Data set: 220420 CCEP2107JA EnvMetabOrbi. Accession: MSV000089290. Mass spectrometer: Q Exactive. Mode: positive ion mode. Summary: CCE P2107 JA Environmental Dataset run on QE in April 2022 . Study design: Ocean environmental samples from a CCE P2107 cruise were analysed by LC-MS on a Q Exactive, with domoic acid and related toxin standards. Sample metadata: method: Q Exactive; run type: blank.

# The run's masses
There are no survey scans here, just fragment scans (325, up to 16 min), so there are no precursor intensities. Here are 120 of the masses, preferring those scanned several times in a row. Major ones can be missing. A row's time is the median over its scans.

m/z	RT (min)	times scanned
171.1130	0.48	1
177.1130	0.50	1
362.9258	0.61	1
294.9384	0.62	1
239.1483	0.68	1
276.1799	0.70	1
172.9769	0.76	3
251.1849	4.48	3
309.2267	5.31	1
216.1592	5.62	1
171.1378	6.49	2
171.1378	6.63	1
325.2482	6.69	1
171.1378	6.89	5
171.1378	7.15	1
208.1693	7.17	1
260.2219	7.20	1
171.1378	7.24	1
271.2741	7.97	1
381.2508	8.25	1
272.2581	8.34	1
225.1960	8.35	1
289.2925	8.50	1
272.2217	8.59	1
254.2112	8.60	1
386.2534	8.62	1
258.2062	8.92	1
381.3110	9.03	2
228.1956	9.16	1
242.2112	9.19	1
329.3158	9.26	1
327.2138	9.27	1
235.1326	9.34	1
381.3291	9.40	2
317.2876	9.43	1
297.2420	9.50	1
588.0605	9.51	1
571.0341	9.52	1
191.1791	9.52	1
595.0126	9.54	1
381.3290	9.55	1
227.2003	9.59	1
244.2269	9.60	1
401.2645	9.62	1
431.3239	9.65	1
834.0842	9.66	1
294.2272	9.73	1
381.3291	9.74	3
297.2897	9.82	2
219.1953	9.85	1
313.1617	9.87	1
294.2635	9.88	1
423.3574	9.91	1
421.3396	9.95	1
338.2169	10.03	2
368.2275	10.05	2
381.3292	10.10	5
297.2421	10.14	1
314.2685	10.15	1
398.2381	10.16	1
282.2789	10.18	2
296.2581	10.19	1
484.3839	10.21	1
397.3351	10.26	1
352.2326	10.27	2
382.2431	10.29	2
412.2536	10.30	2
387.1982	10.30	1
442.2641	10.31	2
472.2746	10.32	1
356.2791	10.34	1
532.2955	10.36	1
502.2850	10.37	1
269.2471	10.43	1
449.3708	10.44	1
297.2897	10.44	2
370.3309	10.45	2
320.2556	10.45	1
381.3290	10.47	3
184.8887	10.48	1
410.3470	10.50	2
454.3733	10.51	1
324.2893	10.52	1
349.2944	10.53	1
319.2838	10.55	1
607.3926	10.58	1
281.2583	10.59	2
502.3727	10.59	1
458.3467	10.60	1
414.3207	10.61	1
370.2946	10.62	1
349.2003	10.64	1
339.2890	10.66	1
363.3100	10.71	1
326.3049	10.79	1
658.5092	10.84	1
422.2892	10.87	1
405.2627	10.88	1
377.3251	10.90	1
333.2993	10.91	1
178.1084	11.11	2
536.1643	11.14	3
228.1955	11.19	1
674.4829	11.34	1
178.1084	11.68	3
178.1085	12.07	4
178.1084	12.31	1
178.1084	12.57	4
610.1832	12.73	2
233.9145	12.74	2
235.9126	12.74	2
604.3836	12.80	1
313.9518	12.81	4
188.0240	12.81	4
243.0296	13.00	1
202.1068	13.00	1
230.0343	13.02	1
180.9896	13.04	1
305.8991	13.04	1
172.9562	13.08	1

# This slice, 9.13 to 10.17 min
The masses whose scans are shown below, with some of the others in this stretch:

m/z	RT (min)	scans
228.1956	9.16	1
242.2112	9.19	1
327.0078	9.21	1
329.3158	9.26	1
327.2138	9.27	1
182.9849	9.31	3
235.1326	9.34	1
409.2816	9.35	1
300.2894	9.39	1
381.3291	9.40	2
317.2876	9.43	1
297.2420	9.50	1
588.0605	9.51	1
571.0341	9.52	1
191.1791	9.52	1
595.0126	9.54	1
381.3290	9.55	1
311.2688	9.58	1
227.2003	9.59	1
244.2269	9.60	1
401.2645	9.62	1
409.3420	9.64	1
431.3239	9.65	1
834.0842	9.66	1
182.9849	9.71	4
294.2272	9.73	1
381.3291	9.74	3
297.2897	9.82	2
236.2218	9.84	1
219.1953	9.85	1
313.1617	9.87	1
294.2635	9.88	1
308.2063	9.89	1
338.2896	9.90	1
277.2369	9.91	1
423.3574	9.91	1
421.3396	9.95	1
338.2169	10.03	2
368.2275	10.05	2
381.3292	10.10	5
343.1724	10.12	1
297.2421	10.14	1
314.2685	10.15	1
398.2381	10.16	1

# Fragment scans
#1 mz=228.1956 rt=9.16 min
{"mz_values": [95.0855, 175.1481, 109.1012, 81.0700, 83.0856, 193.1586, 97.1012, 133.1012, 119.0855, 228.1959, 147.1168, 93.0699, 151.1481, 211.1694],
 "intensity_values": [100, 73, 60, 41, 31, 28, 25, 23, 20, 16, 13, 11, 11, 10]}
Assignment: The ion is C13H26NO2+. Confidence 1.00. Likely class: Fatty Acyls.
Assigned peaks:
  81.0700 = C6H9+
  83.0856 = C6H11+
  93.0699 = C7H9+
  95.0855 = C7H11+
  97.1012 = C7H13+
  109.1012 = C8H13+
  119.0855 = C9H11+
  133.1012 = C10H13+
  147.1168 = C11H15+
  151.1481 = C11H19+ loss of C2H7NO2
  175.1481 = C13H19+ loss of 2 H2O + NH3
  193.1586 = C13H21O+ loss of H2O + NH3
  211.1694 = C13H23O2+ loss of NH3
  228.1959 = precursor

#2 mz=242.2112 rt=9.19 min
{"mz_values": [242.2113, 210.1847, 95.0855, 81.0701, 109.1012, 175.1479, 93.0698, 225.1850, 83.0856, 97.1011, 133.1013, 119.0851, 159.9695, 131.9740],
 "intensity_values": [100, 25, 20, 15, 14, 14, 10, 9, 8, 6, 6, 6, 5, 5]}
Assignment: Tentatively methyl (Z)-13-aminotridec-8-enoate, COC(=O)CCCCCCC=CCCCCN or a related isomer (C14H27NO2, [M+H]+). Confidence 0.53.
Assigned peaks:
  81.0701 = C6H9+
  83.0856 = C6H11+
  93.0698 = C7H9+
  95.0855 = C7H11+
  97.1011 = C7H13+
  109.1012 = C8H13+
  119.0851 = C9H11+
  133.1013 = C10H13+
  175.1479 = C13H19+
  210.1847 = C13H24NO+ loss of CH4O
  225.1850 = C14H25O2+ loss of NH3
  242.2113 = precursor

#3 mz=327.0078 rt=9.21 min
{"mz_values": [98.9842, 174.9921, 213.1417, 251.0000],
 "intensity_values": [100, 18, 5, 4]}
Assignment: C9H19Cl3O4P+; most likely C9H18Cl3O4P as [M+H]+. No structure assigned. This scan alone may not settle the call. Confidence 0.72.
Structure candidates for C9H18Cl3O4P [M+H]+, most likely first:
  16% Tris(2-chloropropyl) phosphate, CC(Cl)COP(=O)(OCC(C)Cl)OCC(C)Cl
  15% Tris(1-chloro-2-propyl)phosphate, CC(CCl)OP(=O)(OC(C)CCl)OC(C)CCl
  69% something else

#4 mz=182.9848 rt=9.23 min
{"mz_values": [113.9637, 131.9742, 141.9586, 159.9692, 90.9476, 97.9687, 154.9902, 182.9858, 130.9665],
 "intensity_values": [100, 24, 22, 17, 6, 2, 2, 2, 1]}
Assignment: Reads as inorganic or metal-containing ion. Confidence 0.80.

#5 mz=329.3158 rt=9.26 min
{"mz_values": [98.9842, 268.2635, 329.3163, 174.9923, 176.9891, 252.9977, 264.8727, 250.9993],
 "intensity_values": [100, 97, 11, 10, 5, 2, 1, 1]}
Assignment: C19H41N2O2+; most likely C19H40N2O2 as [M+H]+. No structure assigned.

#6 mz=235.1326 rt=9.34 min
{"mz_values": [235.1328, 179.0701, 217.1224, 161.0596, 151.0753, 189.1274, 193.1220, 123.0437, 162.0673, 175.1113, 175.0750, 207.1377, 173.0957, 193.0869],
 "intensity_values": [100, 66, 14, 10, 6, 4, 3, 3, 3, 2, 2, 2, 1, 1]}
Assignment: The ion is C14H19O3+. Confidence 1.00.
Assigned peaks:
  123.0437 = C7H7O2+
  151.0753 = C9H11O2+ loss of C5H8O
  161.0596 = C10H9O2+ loss of C4H10O
  179.0701 = C10H11O3+ loss of C4H8
  189.1274 = C13H17O+ loss of CH2O2
  193.1220 = C12H17O2+ loss of C2H2O
  217.1224 = C14H17O2+ loss of H2O
  235.1328 = precursor

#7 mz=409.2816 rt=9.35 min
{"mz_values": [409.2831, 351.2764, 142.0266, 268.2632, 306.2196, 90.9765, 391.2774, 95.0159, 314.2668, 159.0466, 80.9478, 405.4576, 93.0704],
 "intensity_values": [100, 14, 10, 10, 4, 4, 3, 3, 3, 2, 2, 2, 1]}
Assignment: Mass differences fit C2H8NO4P to 268.2632. By mass alone: 93.0704 C7H9+. Formula: undetermined. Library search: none.

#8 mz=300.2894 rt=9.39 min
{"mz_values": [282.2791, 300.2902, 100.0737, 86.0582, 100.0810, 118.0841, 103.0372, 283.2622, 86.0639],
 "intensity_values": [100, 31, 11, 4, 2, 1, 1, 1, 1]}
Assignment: A weak lead: SPB 18:1;O2, C18H37NO2, [M+H]+. Confidence 0.59.
Assigned peaks:
  282.2791 = C18H36NO+ loss of H2O
  300.2902 = precursor

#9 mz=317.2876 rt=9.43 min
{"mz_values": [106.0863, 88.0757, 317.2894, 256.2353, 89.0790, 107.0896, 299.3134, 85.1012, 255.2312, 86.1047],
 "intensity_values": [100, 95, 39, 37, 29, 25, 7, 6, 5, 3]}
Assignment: By mass alone: 106.0863 C4H12NO2+, 88.0757 C4H10NO+, 85.1012 C6H13+. Formula: undetermined. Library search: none.

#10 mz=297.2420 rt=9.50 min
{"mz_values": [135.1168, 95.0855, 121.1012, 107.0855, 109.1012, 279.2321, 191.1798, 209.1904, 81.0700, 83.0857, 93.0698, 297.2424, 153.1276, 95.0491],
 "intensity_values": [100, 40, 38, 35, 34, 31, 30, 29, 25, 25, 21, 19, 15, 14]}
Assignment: The ion is C18H33O3+. Confidence 1.00.
Assigned peaks:
  81.0700 = C6H9+
  83.0857 = C6H11+
  93.0698 = C7H9+
  95.0491 = C6H7O+
  95.0855 = C7H11+
  107.0855 = C8H11+
  109.1012 = C8H13+
  121.1012 = C9H13+
  135.1168 = C10H15+
  153.1276 = C10H17O+
  191.1798 = C14H23+
  209.1904 = C14H25O+ loss of C4H8O2
  279.2321 = C18H31O2+ loss of H2O
  297.2424 = precursor

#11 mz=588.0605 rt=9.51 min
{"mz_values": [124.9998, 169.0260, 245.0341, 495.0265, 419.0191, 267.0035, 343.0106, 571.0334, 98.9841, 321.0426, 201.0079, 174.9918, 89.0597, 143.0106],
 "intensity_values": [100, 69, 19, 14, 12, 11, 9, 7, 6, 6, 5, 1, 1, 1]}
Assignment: Tentative composition C16H36Cl4NO9P2+. Confidence 0.74. Likely class: Organic phosphoric acids and derivatives.
Structure candidates for C16H32Cl4O9P2 [M+NH4]+, most likely first:
  18% CC(Cl)COP(=O)(OCCOCCOP(=O)(OCC(C)Cl)OCC(C)Cl)OCC(C)Cl
  13% CC(CCl)OP(=O)(OCCOCCOP(=O)(OC(C)CCl)OC(C)CCl)OC(C)CCl
  69% something else

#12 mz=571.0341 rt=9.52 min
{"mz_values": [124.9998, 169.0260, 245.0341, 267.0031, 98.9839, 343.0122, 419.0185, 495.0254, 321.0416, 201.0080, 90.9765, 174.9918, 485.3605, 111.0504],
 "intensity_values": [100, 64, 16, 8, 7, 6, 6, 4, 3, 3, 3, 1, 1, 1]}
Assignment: C16H33Cl4O9P2+; most likely C16H32Cl4O9P2 as [M+H]+. No structure assigned. Confidence 0.78. Likely class: Organic phosphoric acids and derivatives.
Structure candidates for C16H32Cl4O9P2 [M+H]+, most likely first:
  22% CC(Cl)COP(=O)(OCCOCCOP(=O)(OCC(C)Cl)OCC(C)Cl)OCC(C)Cl
  19% CC(CCl)OP(=O)(OCCOCCOP(=O)(OC(C)CCl)OC(C)CCl)OC(C)CCl
  4% O=P(OCCCCl)(OCCCCl)OCCOCCOP(=O)(OCCCCl)OCCCCl
  55% something else

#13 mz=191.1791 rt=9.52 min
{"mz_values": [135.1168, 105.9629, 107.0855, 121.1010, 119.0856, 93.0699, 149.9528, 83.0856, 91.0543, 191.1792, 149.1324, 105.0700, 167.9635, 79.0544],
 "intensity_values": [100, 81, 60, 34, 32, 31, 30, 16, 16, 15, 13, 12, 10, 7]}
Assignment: The ion is C14H23+. Confidence 1.00.
Assigned peaks:
  79.0544 = C6H7+
  83.0856 = C6H11+
  91.0543 = C7H7+
  93.0699 = C7H9+ loss of C7H14
  105.0700 = C8H9+ loss of C6H14
  107.0855 = C8H11+ loss of C6H12
  119.0856 = C9H11+ loss of C5H12
  121.1010 = C9H13+ loss of C5H10
  135.1168 = C10H15+ loss of C4H8
  149.1324 = C11H17+ loss of C3H6
  191.1792 = precursor

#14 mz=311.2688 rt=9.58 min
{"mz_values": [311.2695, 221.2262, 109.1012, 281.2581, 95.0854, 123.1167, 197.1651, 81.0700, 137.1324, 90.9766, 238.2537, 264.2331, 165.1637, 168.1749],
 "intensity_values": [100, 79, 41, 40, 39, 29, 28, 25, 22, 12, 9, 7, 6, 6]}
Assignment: Tentative composition C18H35N2O2+. Confidence 0.53.
Assigned peaks:
  81.0700 = C6H9+
  95.0854 = C7H11+
  109.1012 = C8H13+
  123.1167 = C9H15+
  137.1324 = C10H17+
  165.1637 = C12H21+
  168.1749 = C11H22N+
  197.1651 = C11H21N2O+
  221.2262 = C16H29+ loss of C2H6N2O2
  238.2537 = C16H32N+ loss of C2H3NO2
  264.2331 = C17H30NO+ loss of CH5NO
  281.2581 = C17H33N2O+ loss of CH2O
  311.2695 = precursor

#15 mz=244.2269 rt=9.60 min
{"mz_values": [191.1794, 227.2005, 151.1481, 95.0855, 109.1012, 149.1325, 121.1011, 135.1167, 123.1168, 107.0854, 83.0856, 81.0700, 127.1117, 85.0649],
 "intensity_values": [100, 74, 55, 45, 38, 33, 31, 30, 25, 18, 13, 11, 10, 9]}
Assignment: The ion is C14H30NO2+. Confidence 1.00.
Assigned peaks:
  81.0700 = C6H9+
  83.0856 = C6H11+
  85.0649 = C5H9O+
  95.0855 = C7H11+
  107.0854 = C8H11+
  109.1012 = C8H13+
  121.1011 = C9H13+
  123.1168 = C9H15+
  127.1117 = C8H15O+
  149.1325 = C11H17+
  151.1481 = C11H19+
  191.1794 = C14H23+ loss of 2 H2O + NH3
  227.2005 = C14H27O2+ loss of NH3

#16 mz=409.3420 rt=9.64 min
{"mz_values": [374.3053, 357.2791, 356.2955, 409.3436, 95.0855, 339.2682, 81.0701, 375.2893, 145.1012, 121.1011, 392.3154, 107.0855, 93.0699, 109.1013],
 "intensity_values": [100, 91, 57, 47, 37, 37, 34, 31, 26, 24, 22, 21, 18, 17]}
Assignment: Tentative composition C24H45N2O3+. Confidence 0.81.
Assigned peaks:
  81.0701 = C6H9+
  93.0699 = C7H9+
  95.0855 = C7H11+
  107.0855 = C8H11+
  109.1013 = C8H13+
  121.1011 = C9H13+
  145.1012 = C11H13+
  356.2955 = C24H38NO+ loss of 2 H2O + NH3
  374.3053 = C24H40NO2+ loss of H2O + NH3
  392.3154 = C24H42NO3+ loss of NH3
  409.3436 = precursor

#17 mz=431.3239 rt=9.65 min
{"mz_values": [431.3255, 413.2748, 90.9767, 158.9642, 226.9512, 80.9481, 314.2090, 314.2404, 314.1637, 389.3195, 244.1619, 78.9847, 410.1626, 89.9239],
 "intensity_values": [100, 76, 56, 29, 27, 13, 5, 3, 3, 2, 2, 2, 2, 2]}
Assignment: Tentative composition C24H44N2NaO3+. This ion alone may not settle the call. Some main peaks are unassigned, so the spectrum may be mixed.

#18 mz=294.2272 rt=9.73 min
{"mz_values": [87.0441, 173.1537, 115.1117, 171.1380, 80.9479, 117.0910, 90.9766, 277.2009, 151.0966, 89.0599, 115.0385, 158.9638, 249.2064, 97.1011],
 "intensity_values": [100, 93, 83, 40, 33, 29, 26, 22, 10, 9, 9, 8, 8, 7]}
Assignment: C14H32NO5+; most likely C14H28O5 as [M+NH4]+. No structure assigned. Confidence 0.94.
Assigned peaks:
  87.0441 = C4H7O2+
  89.0599 = C4H9O2+
  97.1011 = C7H13+
  115.0385 = C5H7O3+
  115.1117 = C7H15O+
  117.0910 = C6H13O2+
  151.0966 = C6H15O4+
  173.1537 = C10H21O2+
  249.2064 = C13H29O4+ loss of CH3NO
  277.2009 = C14H29O5+ loss of NH3
Structure candidates for C14H28O5 [M+NH4]+, most likely first:
  9% 2-[2-(2-butoxypropoxy)propoxy]propyl formate, CCCCOC(C)COC(C)COC(C)COC=O
  7% CCCCOCC(C)OCC(C)OCC(C)OC=O (in silico)
  3% CCCCOCCCOCCCOCCCOC=O (in silico)
  3% 2-[2-(2-butan-2-yloxypropoxy)propoxy]propyl formate, CCC(C)OC(C)COC(C)COC(C)COC=O
  78% something else

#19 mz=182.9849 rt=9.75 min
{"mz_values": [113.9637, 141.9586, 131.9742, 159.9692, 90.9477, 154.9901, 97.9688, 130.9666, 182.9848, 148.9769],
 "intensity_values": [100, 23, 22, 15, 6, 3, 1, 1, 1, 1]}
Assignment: Reads as inorganic or metal-containing ion. Confidence 0.80.

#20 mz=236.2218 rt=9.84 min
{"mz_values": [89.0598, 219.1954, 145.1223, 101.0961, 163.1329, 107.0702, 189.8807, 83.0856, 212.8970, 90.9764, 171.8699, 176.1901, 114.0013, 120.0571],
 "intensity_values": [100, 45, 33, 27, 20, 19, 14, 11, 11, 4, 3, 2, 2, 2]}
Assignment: Likely 1-[2-(2-butoxyethoxy)ethoxy]butane, CCCCOCCOCCOCCCC (C12H26O3, [M+NH4]+). Confidence 0.80. Likely class: Organooxygen compounds.
Assigned peaks:
  83.0856 = C6H11+
  101.0961 = C6H13O+ (*CCOCCCC)
  107.0702 = C4H11O3+
  163.1329 = C8H19O3+ (*OCCOCCOCCCC)
  219.1954 = C12H27O3+ loss of NH3
Structure candidates for C12H26O3 [M+NH4]+, most likely first:
  80% 1-[2-(2-butoxyethoxy)ethoxy]butane, CCCCOCCOCCOCCCC
  20% something else

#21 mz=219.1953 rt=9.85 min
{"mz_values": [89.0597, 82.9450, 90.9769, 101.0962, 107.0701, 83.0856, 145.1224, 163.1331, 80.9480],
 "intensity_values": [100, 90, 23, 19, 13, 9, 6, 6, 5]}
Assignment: Appears at about the same time as scan 20, and together they fit one molecule, C12H26O3, as [M+NH4]+ there and [M+H]+ here. Tentatively 1-[2-(2-butoxyethoxy)ethoxy]butane, CCCCOCCOCCOCCCC (C12H26O3, [M+H]+). Confidence 0.66. Likely class: Organooxygen compounds.
Assigned peaks:
  83.0856 = C6H11+
  101.0962 = C6H13O+
  107.0701 = C4H11O3+
  145.1224 = C8H17O2+ loss of C4H10O
  163.1331 = C8H19O3+ loss of C4H8
Structure candidates for C12H26O3 [M+H]+, most likely first:
  66% 1-[2-(2-butoxyethoxy)ethoxy]butane, CCCCOCCOCCOCCCC
  34% something else

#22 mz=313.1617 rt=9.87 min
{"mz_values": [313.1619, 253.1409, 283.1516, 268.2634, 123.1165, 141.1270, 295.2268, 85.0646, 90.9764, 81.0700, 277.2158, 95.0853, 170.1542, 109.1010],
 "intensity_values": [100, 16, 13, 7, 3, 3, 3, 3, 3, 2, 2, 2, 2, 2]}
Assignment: C14H26NaO6+; most likely C14H26O6 as [M+Na]+. No structure assigned. This ion alone may not settle the call. Confidence 0.78.
Assigned peaks:
  81.0700 = C6H9+
  85.0646 = C5H9O+
  95.0853 = C7H11+
  109.1010 = C8H13+
  123.1165 = C9H15+
  141.1270 = C9H17O+
  253.1409 = C12H22NaO4+ loss of C2H4O2
  283.1516 = C13H24NaO5+ loss of CH2O
  313.1619 = precursor

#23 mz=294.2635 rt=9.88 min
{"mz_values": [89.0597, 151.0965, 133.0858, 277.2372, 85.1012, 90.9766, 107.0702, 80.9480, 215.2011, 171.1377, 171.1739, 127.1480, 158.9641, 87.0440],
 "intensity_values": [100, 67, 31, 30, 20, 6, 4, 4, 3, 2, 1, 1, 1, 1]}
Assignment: C15H36NO4+; most likely C15H32O4 as [M+NH4]+. No structure assigned. Confidence 0.99. Likely class: Organooxygen compounds.
Assigned peaks:
  85.1012 = C6H13+
  107.0702 = C4H11O3+
  151.0965 = C6H15O4+
  277.2372 = C15H33O4+ loss of NH3
Structure candidates for C15H32O4 [M+NH4]+, most likely first:
  45% 2-[2-(2-nonoxyethoxy)ethoxy]ethanol, CCCCCCCCCOCCOCCOCCO
  4% 2-[2-[2-(7-methyloctoxy)ethoxy]ethoxy]ethanol, CC(C)CCCCCCOCCOCCOCCO
  51% something else

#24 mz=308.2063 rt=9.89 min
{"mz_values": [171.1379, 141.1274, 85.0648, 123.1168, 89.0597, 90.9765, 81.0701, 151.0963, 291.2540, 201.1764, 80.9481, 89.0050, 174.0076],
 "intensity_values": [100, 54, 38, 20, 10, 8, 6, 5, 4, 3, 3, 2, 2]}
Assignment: Elutes with scan 22, and together they fit one molecule, C14H26O6, as [M+Na]+ there and [M+NH4]+ here. That would make the ion C14H30NO6+.
Assigned peaks:
  81.0701 = C6H9+
  85.0648 = C5H9O+
  89.0597 = C4H9O2+
  123.1168 = C9H15+
  141.1274 = C9H17O+
  151.0963 = C6H15O4+
  171.1379 = C10H19O2+

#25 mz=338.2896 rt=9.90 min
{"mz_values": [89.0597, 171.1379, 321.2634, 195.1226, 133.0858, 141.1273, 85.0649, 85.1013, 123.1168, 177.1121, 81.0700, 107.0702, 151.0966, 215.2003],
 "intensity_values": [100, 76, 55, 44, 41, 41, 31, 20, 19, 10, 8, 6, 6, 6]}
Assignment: C17H40NO5+; most likely C17H36O5 as [M+NH4]+. No structure assigned. Confidence 0.95. Likely class: Organooxygen compounds.
Assigned peaks:
  81.0700 = C6H9+
  85.0649 = C5H9O+
  85.1013 = C6H13+
  107.0702 = C4H11O3+
  123.1168 = C9H15+
  141.1273 = C9H17O+
  151.0966 = C6H15O4+
  171.1379 = C10H19O2+
  195.1226 = C8H19O5+
  321.2634 = C17H37O5+ loss of NH3
Structure candidates for C17H36O5 [M+NH4]+, most likely first:
  34% 2-[2-[2-(2-nonoxyethoxy)ethoxy]ethoxy]ethanol, CCCCCCCCCOCCOCCOCCOCCO
  6% 2-[2-[2-[2-(7-methyloctoxy)ethoxy]ethoxy]ethoxy]ethanol, CC(C)CCCCCCOCCOCCOCCOCCO
  60% something else

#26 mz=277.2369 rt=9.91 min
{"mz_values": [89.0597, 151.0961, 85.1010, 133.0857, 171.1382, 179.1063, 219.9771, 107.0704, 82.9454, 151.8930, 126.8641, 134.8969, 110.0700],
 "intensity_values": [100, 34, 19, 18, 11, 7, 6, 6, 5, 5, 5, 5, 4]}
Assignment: Comes out with scan 23, and the two masses fit one molecule, C15H32O4, as [M+NH4]+ there and [M+H]+ here. Likely 2-[2-(2-nonoxyethoxy)ethoxy]ethanol, CCCCCCCCCOCCOCCOCCO (C15H32O4, [M+H]+). Confidence 0.72. Likely class: Organooxygen compounds.
Assigned peaks:
  85.1010 = C6H13+ (*CCCCCC)
  107.0704 = C4H11O3+ (*OCCOCCO)
  151.0961 = C6H15O4+ (*OCCOCCOCCO)
Structure candidates for C15H32O4 [M+H]+, most likely first:
  72% 2-[2-(2-nonoxyethoxy)ethoxy]ethanol, CCCCCCCCCOCCOCCOCCO
  3% 2-[2-[2-(2-methyloctoxy)ethoxy]ethoxy]ethanol, CCCCCCC(C)COCCOCCOCCO
  25% something else

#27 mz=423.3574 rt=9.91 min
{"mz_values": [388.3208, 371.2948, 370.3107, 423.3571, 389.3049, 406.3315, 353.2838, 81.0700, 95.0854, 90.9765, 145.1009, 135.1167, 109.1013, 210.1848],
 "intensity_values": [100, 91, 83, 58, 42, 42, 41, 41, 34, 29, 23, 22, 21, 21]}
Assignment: The ion is C25H47N2O3+. This scan alone may not settle the call. Confidence 0.91.
Assigned peaks:
  81.0700 = C6H9+
  95.0854 = C7H11+
  109.1013 = C8H13+
  135.1167 = C10H15+
  145.1009 = C11H13+
  210.1848 = C13H24NO+
  370.3107 = C25H40NO+ loss of 2 H2O + NH3
  388.3208 = C25H42NO2+ loss of H2O + NH3
  406.3315 = C25H44NO3+ loss of NH3
  423.3571 = precursor

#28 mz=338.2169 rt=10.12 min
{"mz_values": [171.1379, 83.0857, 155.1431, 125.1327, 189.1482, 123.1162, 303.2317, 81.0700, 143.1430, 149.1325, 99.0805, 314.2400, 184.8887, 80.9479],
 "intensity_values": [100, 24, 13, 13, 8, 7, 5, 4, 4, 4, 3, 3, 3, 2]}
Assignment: C15H32NO7+; most likely C15H28O7 as [M+NH4]+. No structure assigned. Confidence 0.95.
Assigned peaks:
  81.0700 = C6H9+
  83.0857 = C6H11+
  123.1162 = C9H15+
  125.1327 = C9H17+
  143.1430 = C9H19O+
  155.1431 = C10H19O+
  171.1379 = C10H19O2+
  189.1482 = C10H21O3+

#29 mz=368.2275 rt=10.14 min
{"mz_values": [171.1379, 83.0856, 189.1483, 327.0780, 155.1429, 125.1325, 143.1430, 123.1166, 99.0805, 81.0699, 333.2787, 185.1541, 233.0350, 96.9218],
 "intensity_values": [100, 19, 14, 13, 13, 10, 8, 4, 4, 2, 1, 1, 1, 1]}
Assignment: C16H34NO8+; most likely C16H30O8 as [M+NH4]+. No structure assigned. Confidence 0.95.
Assigned peaks:
  83.0856 = C6H11+
  123.1166 = C9H15+
  125.1325 = C9H17+
  143.1430 = C9H19O+
  155.1429 = C10H19O+
  171.1379 = C10H19O2+
  189.1483 = C10H21O3+

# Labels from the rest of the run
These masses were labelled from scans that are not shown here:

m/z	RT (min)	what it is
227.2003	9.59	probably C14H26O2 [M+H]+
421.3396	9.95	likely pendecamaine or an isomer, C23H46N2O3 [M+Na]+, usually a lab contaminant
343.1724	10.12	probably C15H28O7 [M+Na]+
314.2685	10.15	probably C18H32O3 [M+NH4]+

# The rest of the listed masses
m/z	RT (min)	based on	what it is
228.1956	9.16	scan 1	C13H26NO2+
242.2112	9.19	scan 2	tentatively methyl (Z)-13-aminotridec-8-enoate or an isomer, C14H27NO2 [M+H]+
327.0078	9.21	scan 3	probably C9H18Cl3O4P [M+H]+
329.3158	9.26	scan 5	probably C19H40N2O2 [M+H]+
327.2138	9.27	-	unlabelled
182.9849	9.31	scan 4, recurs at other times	probably an inorganic or metal-containing ion (perhaps background, or a peak's tail)
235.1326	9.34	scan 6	C14H19O3+
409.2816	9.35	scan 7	unlabelled
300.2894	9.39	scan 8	tentatively SPB 18:1;O2, C18H37NO2 [M+H]+
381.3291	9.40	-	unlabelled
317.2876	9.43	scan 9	unlabelled
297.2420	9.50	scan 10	C18H33O3+
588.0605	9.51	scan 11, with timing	probably [M+NH4]+ of the molecule that gives 571.0341 (C16H32Cl4O9P2)
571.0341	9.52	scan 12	probably C16H32Cl4O9P2 [M+H]+
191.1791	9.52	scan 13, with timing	probably [M+H-2H2O]+ of the molecule that gives 227.2003 (C14H26O2)
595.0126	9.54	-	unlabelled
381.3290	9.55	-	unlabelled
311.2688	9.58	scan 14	tentatively C18H35N2O2+
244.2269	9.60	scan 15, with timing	probably [M+NH4]+ of the molecule that gives 227.2003 (C14H26O2)
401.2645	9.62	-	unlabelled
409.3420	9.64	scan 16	tentatively C24H45N2O3+
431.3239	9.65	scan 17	tentatively C24H44N2NaO3+ (the spectrum may be mixed)
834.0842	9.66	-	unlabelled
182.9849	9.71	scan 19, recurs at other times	probably an inorganic or metal-containing ion (perhaps background, or a peak's tail)
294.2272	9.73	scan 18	probably C14H28O5 [M+NH4]+
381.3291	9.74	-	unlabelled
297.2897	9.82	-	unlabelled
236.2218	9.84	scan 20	likely 1-[2-(2-butoxyethoxy)ethoxy]butane, C12H26O3 [M+NH4]+, usually a lab contaminant
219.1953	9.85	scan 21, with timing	probably [M+H]+ of the molecule that gives 236.2218 (likely 1-[2-(2-butoxyethoxy)ethoxy]butane), usually a lab contaminant
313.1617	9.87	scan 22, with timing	probably [M+Na]+ of the molecule that gives 308.2063 (C14H26O6)
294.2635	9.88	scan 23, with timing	probably [M+NH4]+ of the molecule that gives 277.2369 (likely 2-[2-(2-nonoxyethoxy)ethoxy]ethanol), usually a lab contaminant
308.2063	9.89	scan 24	probably C14H26O6 [M+NH4]+
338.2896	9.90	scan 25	probably C17H36O5 [M+NH4]+
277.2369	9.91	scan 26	likely 2-[2-(2-nonoxyethoxy)ethoxy]ethanol, C15H32O4 [M+H]+, usually a lab contaminant
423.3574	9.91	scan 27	probably C25H47N2O3+
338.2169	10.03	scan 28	probably C15H28O7 [M+NH4]+
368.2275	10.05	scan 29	probably C16H30O8 [M+NH4]+
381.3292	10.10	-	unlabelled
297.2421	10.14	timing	probably [M+H]+ of the molecule that gives 314.2685 (C18H32O3)
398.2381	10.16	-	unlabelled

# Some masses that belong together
- At 9.52 min, 2 masses probably come from one molecule, C16H32Cl4O9P2: 571.0341 [M+H]+ and 588.0605 [M+NH4]+.
- At 9.59 min, 3 masses probably come from one molecule, C14H26O2: 227.2003 [M+H]+, 244.2269 [M+NH4]+ and 191.1791 [M+H-2H2O]+.
- At 9.84 min, 2 masses probably come from one molecule, likely 1-[2-(2-butoxyethoxy)ethoxy]butane (C12H26O3), usually a lab contaminant: 236.2218 [M+NH4]+ and 219.1953 [M+H]+.
- At 9.89 min, 2 masses probably come from one molecule, C14H26O6: 308.2063 [M+NH4]+ and 313.1617 [M+Na]+.
- At 9.91 min, 2 masses probably come from one molecule, likely 2-[2-(2-nonoxyethoxy)ethoxy]ethanol (C15H32O4), usually a lab contaminant: 277.2369 [M+H]+ and 294.2635 [M+NH4]+.
- At 10.15 min, 2 masses probably come from one molecule, C18H32O3: 314.2685 [M+NH4]+ and 297.2421 [M+H]+.